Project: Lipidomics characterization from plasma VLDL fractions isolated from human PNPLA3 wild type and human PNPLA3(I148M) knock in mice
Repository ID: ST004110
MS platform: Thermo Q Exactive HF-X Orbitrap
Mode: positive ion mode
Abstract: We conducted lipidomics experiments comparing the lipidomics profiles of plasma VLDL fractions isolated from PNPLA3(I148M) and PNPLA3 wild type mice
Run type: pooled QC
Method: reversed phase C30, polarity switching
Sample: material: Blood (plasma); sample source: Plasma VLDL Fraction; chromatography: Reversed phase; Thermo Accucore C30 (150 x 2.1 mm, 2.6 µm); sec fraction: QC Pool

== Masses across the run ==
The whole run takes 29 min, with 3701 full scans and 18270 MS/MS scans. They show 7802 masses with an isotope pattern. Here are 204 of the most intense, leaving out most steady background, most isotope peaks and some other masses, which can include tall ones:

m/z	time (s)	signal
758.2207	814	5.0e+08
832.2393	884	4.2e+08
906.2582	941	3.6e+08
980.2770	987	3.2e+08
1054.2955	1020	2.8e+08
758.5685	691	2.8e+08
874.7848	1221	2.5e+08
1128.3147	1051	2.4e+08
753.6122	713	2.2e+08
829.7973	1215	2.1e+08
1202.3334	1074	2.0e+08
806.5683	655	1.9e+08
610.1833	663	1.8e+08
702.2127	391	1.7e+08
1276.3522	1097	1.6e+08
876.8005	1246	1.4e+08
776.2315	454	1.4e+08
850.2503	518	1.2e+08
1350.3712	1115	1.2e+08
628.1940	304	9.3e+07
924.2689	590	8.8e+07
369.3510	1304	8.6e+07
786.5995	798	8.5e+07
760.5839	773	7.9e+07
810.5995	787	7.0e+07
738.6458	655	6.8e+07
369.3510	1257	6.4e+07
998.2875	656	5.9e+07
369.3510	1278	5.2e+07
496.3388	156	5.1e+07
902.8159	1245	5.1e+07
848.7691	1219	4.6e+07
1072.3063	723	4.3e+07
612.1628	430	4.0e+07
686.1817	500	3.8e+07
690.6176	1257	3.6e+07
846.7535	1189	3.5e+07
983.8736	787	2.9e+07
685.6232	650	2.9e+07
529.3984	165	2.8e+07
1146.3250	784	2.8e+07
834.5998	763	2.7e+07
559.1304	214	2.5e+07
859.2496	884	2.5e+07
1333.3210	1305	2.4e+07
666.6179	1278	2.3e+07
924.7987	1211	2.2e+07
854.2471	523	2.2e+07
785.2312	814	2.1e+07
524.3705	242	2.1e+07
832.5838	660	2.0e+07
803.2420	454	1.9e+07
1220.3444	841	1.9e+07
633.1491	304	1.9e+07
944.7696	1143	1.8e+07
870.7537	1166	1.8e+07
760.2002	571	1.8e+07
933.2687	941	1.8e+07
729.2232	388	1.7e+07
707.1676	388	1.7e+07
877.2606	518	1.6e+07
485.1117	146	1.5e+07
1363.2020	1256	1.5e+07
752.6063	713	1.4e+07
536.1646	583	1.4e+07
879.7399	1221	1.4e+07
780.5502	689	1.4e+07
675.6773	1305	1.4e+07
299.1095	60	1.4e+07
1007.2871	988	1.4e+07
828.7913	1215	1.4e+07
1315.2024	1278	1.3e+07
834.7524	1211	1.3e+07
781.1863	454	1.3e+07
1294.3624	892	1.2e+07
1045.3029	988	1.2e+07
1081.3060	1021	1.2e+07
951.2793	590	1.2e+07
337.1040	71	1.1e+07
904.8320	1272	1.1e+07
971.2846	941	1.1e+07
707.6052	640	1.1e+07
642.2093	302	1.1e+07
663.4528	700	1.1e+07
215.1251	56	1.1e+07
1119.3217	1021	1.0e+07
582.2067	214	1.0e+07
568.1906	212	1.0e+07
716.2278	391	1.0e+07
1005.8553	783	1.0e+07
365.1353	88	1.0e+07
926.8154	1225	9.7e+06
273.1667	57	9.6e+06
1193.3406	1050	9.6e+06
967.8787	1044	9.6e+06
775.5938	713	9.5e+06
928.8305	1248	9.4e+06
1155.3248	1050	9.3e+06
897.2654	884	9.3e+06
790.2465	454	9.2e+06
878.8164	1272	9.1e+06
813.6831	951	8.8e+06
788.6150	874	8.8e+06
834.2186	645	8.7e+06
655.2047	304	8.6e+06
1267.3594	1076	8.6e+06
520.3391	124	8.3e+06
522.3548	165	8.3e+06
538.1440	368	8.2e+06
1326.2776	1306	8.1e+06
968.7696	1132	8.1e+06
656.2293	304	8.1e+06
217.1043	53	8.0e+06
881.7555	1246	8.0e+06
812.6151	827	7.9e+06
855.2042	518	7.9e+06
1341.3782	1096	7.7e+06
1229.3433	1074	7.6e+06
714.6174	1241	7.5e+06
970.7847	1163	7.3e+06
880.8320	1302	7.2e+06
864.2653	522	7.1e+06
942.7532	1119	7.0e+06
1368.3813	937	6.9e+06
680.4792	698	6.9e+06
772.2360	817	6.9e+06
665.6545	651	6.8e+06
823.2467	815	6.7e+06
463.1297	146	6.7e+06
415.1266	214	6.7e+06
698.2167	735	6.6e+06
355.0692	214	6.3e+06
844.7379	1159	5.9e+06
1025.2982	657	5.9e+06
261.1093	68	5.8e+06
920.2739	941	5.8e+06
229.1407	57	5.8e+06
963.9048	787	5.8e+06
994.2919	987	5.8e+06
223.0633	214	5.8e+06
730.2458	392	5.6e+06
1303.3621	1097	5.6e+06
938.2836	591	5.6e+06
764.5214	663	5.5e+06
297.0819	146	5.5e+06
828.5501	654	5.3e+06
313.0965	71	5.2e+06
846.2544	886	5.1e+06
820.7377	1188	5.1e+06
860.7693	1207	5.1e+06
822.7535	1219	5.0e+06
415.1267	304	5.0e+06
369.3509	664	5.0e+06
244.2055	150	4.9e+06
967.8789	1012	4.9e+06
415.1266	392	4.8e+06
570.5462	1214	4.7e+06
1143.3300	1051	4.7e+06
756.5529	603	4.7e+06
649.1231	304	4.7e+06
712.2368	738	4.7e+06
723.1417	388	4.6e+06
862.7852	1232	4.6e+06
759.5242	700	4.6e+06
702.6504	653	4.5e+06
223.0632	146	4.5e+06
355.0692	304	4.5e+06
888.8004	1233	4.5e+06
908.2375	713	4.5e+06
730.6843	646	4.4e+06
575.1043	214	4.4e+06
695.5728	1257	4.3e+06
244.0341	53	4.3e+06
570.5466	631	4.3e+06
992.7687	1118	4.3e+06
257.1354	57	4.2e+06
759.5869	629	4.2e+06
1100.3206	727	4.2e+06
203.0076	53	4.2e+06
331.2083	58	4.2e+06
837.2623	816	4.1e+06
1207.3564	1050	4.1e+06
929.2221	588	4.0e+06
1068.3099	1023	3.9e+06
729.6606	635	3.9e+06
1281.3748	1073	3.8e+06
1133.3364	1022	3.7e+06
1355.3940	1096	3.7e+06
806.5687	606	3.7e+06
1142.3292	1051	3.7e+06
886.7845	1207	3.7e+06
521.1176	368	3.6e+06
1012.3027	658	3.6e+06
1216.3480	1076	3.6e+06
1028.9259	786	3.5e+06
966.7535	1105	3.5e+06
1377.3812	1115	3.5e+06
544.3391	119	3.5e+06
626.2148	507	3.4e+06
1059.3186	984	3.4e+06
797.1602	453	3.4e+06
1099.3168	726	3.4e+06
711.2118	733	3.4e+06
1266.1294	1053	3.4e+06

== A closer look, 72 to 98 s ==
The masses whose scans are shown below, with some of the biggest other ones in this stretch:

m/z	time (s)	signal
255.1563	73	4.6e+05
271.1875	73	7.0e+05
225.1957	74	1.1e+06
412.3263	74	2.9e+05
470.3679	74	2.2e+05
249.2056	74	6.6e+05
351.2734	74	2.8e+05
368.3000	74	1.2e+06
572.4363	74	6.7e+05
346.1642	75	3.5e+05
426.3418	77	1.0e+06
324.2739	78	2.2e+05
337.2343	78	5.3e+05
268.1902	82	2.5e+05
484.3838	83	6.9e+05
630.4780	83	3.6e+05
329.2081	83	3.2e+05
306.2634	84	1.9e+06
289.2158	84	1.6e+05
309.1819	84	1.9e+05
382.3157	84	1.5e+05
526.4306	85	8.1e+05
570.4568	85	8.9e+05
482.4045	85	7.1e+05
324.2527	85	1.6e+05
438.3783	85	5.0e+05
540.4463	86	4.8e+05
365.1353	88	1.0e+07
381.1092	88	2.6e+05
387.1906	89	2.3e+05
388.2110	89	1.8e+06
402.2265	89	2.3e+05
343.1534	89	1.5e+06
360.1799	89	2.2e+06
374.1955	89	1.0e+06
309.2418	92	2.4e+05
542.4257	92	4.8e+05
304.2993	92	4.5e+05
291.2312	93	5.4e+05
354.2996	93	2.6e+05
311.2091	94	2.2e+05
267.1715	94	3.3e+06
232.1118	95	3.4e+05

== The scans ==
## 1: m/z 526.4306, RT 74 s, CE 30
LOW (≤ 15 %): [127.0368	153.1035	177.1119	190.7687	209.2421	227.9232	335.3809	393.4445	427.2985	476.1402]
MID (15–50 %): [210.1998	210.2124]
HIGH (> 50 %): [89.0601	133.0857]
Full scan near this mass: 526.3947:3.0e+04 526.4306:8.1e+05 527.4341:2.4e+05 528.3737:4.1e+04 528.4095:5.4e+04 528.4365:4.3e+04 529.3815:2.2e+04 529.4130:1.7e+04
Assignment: Best ion formula, uncertain: C27H60NO8+. The call may need more than this one scan. (p = 0.81).
Ranked candidates for C27H56O8 [M+NH4]+:
  0.13 CCCCCCCCCCCCCOCCOCCOCCOCCOCCOCCOCCO
  0.10 CC(C)CCCCCCCCCCOCCOCCOCCOCCOCCOCCOCCO
  0.77 none of these

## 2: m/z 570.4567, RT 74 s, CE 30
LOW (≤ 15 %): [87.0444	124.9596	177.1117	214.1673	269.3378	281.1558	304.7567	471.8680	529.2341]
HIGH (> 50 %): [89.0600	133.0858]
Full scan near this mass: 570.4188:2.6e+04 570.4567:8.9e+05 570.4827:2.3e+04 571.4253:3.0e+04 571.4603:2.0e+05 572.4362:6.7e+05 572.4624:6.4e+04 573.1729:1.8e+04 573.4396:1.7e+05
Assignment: Likely formula C29H60O9 ([M+NH4]+, ion C29H64NO9+). (p = 0.93). Likely class: Organooxygen compounds.
Ranked candidates for C29H60O9 [M+NH4]+:
  0.26 CCCCCCCCCCCC(C)OCCOCCOCCOCCOCCOCCOCCOCCO
  0.14 CCCCCCCCCCCCCOCCOCCOCCOCCOCCOCCOCCOCCO
  0.04 CCCCCCCCCCC(CC)OCCOCCOCCOCCOCCOCCOCCOCCO (in silico)
  0.03 CCCCCCC(CCCCCC)OCCOCCOCCOCCOCCOCCOCCOCCO (in silico)
  0.53 none of these
Annotated peaks:
  177.1117 C8H17O4+
  133.0858 C6H13O3+
  89.0600 C4H9O2+
  87.0444 C4H7O2+

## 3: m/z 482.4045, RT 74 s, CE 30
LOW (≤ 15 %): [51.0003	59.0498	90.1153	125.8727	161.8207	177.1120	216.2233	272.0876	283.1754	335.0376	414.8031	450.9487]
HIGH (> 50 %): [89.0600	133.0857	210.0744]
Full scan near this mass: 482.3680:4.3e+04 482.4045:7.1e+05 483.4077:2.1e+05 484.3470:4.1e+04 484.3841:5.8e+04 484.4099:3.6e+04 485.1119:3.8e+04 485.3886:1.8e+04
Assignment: Likely formula C25H52O7 ([M+NH4]+, ion C25H56NO7+). (p = 0.92). Likely class: Organooxygen compounds. A better scan would help confirm this.
Ranked candidates for C25H52O7 [M+NH4]+:
  0.45 CCCCCCCCCCCCCOCCOCCOCCOCCOCCOCCO
  0.55 none of these
Annotated peaks:
  283.1754 C12H27O7+
  59.0498 C3H7O+

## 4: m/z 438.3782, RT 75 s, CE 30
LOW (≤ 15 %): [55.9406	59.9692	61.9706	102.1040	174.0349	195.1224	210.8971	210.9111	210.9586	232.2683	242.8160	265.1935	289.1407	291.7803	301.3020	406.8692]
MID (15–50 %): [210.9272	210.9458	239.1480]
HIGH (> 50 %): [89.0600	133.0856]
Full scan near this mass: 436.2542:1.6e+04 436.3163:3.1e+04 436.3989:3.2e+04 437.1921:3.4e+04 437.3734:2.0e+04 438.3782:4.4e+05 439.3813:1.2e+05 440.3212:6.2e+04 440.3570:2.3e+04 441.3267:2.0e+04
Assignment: Likely formula C23H48O6 ([M+NH4]+, ion C23H52NO6+). (p = 0.84). Likely class: Organooxygen compounds. A better scan would help confirm this.
Ranked candidates for C23H48O6 [M+NH4]+:
  0.10 2-[2-[2-[2-(2-tridecoxyethoxy)ethoxy]ethoxy]ethoxy]ethanol, CCCCCCCCCCCCCOCCOCCOCCOCCOCCO
  0.06 CCCCCCCCCCCC(C)OCCOCCOCCOCCOCCO (in silico)
  0.03 CCCCCCCC(CCCCC)OCCOCCOCCOCCOCCO
  0.81 none of these
Annotated peaks:
  195.1224 C8H19O5+

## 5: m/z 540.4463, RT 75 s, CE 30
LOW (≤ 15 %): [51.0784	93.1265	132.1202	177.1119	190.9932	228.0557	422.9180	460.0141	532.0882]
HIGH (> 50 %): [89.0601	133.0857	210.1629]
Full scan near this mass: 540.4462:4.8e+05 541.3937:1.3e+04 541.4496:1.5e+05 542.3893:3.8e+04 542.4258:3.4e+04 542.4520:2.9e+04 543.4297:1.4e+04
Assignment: Best ion formula, uncertain: C28H62NO8+. (p = 0.63).
Ranked candidates for C28H58O8 [M+NH4]+:
  0.38 CCCCCCCCCCCCCCOCCOCCOCCOCCOCCOCCOCCO
  0.62 none of these

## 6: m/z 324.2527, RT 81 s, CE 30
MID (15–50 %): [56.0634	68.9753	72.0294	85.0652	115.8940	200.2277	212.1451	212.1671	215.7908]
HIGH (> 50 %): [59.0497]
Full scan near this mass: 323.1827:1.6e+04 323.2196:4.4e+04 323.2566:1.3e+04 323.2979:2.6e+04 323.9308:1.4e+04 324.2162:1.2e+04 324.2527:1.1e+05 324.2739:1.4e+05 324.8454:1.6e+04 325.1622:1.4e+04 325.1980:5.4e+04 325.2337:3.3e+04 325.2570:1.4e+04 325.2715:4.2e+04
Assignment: Best ion formula, uncertain: C19H34NO3+. The spectrum may be mixed.

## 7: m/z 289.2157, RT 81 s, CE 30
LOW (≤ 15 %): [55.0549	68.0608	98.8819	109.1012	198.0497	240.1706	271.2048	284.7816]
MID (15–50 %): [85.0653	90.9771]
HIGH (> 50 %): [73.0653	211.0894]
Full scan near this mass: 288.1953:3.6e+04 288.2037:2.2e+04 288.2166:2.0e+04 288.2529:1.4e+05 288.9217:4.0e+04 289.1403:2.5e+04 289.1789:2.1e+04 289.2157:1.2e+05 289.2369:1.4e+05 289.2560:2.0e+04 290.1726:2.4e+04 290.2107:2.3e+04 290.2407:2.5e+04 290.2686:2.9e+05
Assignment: Best ion formula, uncertain: C19H29O2+. (p = 0.89) The spectrum may be mixed.
Annotated peaks:
  109.1012 C8H13+
  85.0653 C5H9O+
  73.0653 C4H9O+
  55.0549 C4H7+

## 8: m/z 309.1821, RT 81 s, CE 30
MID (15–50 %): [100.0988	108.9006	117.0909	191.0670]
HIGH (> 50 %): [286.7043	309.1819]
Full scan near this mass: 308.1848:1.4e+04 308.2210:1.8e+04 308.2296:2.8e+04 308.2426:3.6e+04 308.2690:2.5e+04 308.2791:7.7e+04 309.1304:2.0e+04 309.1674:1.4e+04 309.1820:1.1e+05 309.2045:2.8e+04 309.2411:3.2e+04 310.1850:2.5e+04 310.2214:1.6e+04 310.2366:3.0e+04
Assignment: Best ion formula, uncertain: C16H30KO3+. This ion alone may not settle the call. Some main peaks are unassigned, so the spectrum may be mixed.

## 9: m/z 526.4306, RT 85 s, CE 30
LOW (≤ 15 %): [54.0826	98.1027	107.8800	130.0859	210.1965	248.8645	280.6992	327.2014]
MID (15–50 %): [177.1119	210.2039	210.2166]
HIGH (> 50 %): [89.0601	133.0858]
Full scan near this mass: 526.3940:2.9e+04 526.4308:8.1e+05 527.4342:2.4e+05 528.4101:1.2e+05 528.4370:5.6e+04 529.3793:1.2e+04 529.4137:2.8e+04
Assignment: Likely formula C27H56O8 ([M+NH4]+, ion C27H60NO8+). (p = 0.93). Likely class: Organooxygen compounds.
Ranked candidates for C27H56O8 [M+NH4]+:
  0.19 CCCCCCCCCCCCCOCCOCCOCCOCCOCCOCCOCCO
  0.10 CCCCCCCCCCCC(C)OCCOCCOCCOCCOCCOCCOCCO (in silico)
  0.71 none of these
Annotated peaks:
  327.2014 C14H31O8+

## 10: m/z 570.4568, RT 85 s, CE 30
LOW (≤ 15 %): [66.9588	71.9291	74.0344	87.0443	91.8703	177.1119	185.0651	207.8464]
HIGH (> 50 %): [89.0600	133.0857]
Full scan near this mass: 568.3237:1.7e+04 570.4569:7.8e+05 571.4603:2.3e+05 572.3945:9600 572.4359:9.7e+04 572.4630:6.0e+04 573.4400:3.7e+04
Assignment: Likely formula C29H60O9 ([M+NH4]+, ion C29H64NO9+). (p = 0.94). Likely class: Organooxygen compounds.
Ranked candidates for C29H60O9 [M+NH4]+:
  0.26 CCCCCCCCCCCC(C)OCCOCCOCCOCCOCCOCCOCCOCCO
  0.14 CCCCCCCCCCCCCOCCOCCOCCOCCOCCOCCOCCOCCO
  0.04 CCCCCCCCCCC(CC)OCCOCCOCCOCCOCCOCCOCCOCCO (in silico)
  0.03 CCCCCCC(CCCCCC)OCCOCCOCCOCCOCCOCCOCCOCCO (in silico)
  0.53 none of these
Annotated peaks:
  177.1119 C8H17O4+
  133.0857 C6H13O3+
  89.0600 C4H9O2+
  87.0443 C4H7O2+

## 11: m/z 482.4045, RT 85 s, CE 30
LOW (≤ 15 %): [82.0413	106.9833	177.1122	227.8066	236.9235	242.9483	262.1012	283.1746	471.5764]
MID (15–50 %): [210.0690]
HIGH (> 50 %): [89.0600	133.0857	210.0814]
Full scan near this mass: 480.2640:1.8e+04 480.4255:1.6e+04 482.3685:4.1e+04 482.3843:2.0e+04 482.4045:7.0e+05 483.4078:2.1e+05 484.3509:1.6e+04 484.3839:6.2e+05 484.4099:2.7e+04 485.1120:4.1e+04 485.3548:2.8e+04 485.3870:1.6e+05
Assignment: Best ion formula, uncertain: C25H56NO7+. The call may need more than this one scan. (p = 0.82).
Ranked candidates for C25H52O7 [M+NH4]+:
  0.18 CCCCCCCCCCCCCOCCOCCOCCOCCOCCOCCO
  0.04 CCCCCCCCCCCC(C)OCCOCCOCCOCCOCCOCCO (in silico)
  0.78 none of these
Annotated peaks:
  283.1746 C12H27O7+

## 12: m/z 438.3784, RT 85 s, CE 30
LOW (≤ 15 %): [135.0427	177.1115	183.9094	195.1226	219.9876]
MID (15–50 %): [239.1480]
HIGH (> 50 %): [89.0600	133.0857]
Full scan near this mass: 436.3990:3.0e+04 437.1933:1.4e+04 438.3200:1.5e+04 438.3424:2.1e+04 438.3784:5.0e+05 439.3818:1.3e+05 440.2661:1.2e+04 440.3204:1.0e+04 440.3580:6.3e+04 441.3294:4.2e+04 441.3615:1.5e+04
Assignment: Likely formula C23H48O6 ([M+NH4]+, ion C23H52NO6+). (p = 0.88). Likely class: Organooxygen compounds.
Ranked candidates for C23H48O6 [M+NH4]+:
  0.13 2-[2-[2-[2-(2-tridecoxyethoxy)ethoxy]ethoxy]ethoxy]ethanol, CCCCCCCCCCCCCOCCOCCOCCOCCOCCO
  0.08 CCCCCCCCCCCC(C)OCCOCCOCCOCCOCCO (in silico)
  0.03 CCCCCCCC(CCCCC)OCCOCCOCCOCCOCCO
  0.76 none of these
Annotated peaks:
  195.1226 C8H19O5+

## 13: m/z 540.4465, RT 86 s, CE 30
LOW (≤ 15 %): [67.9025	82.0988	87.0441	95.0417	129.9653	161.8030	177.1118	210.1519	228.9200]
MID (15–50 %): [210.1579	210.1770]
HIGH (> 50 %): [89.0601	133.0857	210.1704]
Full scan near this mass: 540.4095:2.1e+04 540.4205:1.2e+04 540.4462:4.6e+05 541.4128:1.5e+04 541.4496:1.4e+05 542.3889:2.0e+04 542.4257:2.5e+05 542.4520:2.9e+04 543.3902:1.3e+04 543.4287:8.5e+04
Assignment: Best ion formula, uncertain: C28H62NO8+. The call may need more than this one scan. (p = 0.78).
Ranked candidates for C28H58O8 [M+NH4]+:
  0.16 Poly THF n7, OCCCCOCCCCOCCCCOCCCCOCCCCOCCCCOCCCCO
  0.84 none of these
Annotated peaks:
  87.0441 C4H7O2+

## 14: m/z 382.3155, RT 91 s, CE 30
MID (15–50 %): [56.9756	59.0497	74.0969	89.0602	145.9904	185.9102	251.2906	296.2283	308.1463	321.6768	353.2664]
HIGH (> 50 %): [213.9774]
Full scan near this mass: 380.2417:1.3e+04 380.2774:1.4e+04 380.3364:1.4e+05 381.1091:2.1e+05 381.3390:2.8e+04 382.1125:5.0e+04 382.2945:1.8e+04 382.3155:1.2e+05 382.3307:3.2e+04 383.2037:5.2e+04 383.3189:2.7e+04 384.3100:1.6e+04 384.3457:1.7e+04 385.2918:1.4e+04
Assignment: Low-mass fragments fit 89.0602 C4H9O2+, 74.0969 C4H12N+.

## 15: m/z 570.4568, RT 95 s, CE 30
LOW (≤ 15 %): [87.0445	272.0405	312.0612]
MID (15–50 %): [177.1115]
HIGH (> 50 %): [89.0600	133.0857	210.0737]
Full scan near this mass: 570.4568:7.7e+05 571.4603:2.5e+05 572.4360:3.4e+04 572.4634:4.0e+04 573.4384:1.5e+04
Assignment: Likely formula C29H60O9 ([M+NH4]+, ion C29H64NO9+). (p = 0.92). Likely class: Organooxygen compounds.
Ranked candidates for C29H60O9 [M+NH4]+:
  0.26 CCCCCCCCCCCC(C)OCCOCCOCCOCCOCCOCCOCCOCCO
  0.14 CCCCCCCCCCCCCOCCOCCOCCOCCOCCOCCOCCOCCO
  0.04 CCCCCCCCCCC(CC)OCCOCCOCCOCCOCCOCCOCCOCCO (in silico)
  0.03 CCCCCCC(CCCCCC)OCCOCCOCCOCCOCCOCCOCCOCCO (in silico)
  0.53 none of these
Annotated peaks:
  177.1115 C8H17O4+
  133.0857 C6H13O3+
  89.0600 C4H9O2+
  87.0445 C4H7O2+

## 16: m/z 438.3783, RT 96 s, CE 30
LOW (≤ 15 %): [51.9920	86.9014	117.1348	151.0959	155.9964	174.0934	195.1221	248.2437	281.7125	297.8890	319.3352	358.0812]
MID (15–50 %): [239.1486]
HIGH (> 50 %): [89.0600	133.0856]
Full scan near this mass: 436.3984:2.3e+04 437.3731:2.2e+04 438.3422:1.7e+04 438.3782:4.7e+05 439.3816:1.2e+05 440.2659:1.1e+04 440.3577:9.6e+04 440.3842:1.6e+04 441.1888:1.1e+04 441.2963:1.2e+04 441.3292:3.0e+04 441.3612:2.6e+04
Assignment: Likely formula C23H48O6 ([M+NH4]+, ion C23H52NO6+). (p = 0.86). Likely class: Organooxygen compounds.
Ranked candidates for C23H48O6 [M+NH4]+:
  0.13 2-[2-[2-[2-(2-tridecoxyethoxy)ethoxy]ethoxy]ethoxy]ethanol, CCCCCCCCCCCCCOCCOCCOCCOCCOCCO
  0.08 CCCCCCCCCCCC(C)OCCOCCOCCOCCOCCO (in silico)
  0.03 CCCCCCCC(CCCCC)OCCOCCOCCOCCOCCO
  0.76 none of these
Annotated peaks:
  239.1486 C10H23O6+
  195.1221 C8H19O5+
  151.0959 C6H15O4+

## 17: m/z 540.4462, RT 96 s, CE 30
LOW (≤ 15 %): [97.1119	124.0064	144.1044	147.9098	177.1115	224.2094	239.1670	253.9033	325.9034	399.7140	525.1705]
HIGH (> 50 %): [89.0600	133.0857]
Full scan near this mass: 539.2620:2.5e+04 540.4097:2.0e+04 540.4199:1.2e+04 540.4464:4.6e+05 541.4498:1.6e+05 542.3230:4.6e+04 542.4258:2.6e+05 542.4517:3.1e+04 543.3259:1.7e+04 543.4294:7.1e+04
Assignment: Tentatively CCCCCCCCCCCCCCOCCOCCOCCOCCOCCOCCOCCO or a related isomer (C28H58O8, [M+NH4]+). (p = 0.52). Likely class: Organooxygen compounds.
Ranked candidates for C28H58O8 [M+NH4]+:
  0.34 CCCCCCCCCCCCCCOCCOCCOCCOCCOCCOCCOCCO
  0.66 none of these

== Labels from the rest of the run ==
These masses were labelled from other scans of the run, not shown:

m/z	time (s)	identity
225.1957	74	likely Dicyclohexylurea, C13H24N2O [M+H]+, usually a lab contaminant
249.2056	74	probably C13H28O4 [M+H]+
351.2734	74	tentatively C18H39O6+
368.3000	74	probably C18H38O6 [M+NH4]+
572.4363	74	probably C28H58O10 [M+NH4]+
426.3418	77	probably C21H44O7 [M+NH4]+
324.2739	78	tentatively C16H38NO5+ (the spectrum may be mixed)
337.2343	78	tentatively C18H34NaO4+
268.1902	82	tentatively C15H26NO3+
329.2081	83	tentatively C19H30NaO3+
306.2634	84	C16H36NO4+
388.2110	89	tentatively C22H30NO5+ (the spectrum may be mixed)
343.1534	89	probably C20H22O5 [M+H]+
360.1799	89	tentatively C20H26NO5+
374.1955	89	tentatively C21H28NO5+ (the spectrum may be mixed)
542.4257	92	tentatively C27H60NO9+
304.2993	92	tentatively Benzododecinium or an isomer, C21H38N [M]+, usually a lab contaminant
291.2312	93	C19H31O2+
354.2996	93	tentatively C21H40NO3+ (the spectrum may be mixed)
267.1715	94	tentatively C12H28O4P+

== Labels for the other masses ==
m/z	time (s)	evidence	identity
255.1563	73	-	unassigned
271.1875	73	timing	probably [M+Na]+ of the molecule that gives 249.2056 (C13H28O4)
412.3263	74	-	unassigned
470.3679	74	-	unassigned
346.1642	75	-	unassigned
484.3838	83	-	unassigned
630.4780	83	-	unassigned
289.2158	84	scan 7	tentatively C19H29O2+ (the spectrum may be mixed)
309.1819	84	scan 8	tentatively C16H30KO3+ (the spectrum may be mixed)
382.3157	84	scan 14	unassigned
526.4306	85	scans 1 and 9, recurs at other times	probably C27H56O8 [M+NH4]+ (perhaps background, or a peak's tail)
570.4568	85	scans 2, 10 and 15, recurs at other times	probably C29H60O9 [M+NH4]+ (perhaps background, or a peak's tail)
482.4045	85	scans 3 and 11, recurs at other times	probably C25H52O7 [M+NH4]+ (perhaps background, or a peak's tail)
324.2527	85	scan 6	tentatively C19H34NO3+ (the spectrum may be mixed)
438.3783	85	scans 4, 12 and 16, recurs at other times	probably C23H48O6 [M+NH4]+ (perhaps background, or a peak's tail)
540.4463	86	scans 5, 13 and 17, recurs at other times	tentatively CCCCCCCCCCCCCCOCCOCCOCCOCCOCCOCCOCCO or an isomer, C28H58O8 [M+NH4]+, usually a lab contaminant (perhaps background, or a peak's tail)
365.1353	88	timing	probably [M+Na]+ of the molecule that gives 343.1534 (C20H22O5)
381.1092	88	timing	probably [M+K]+ of the molecule that gives 343.1534 (C20H22O5)
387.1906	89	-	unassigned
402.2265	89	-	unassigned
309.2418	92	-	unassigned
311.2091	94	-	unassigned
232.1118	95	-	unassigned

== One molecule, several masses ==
- At 74 s, 2 masses probably come from one molecule, C13H28O4: 249.2056 [M+H]+ and 271.1875 [M+Na]+.
- At 89 s, 3 masses probably come from one molecule, C20H22O5: 343.1534 [M+H]+, 365.1353 [M+Na]+ and 381.1092 [M+K]+.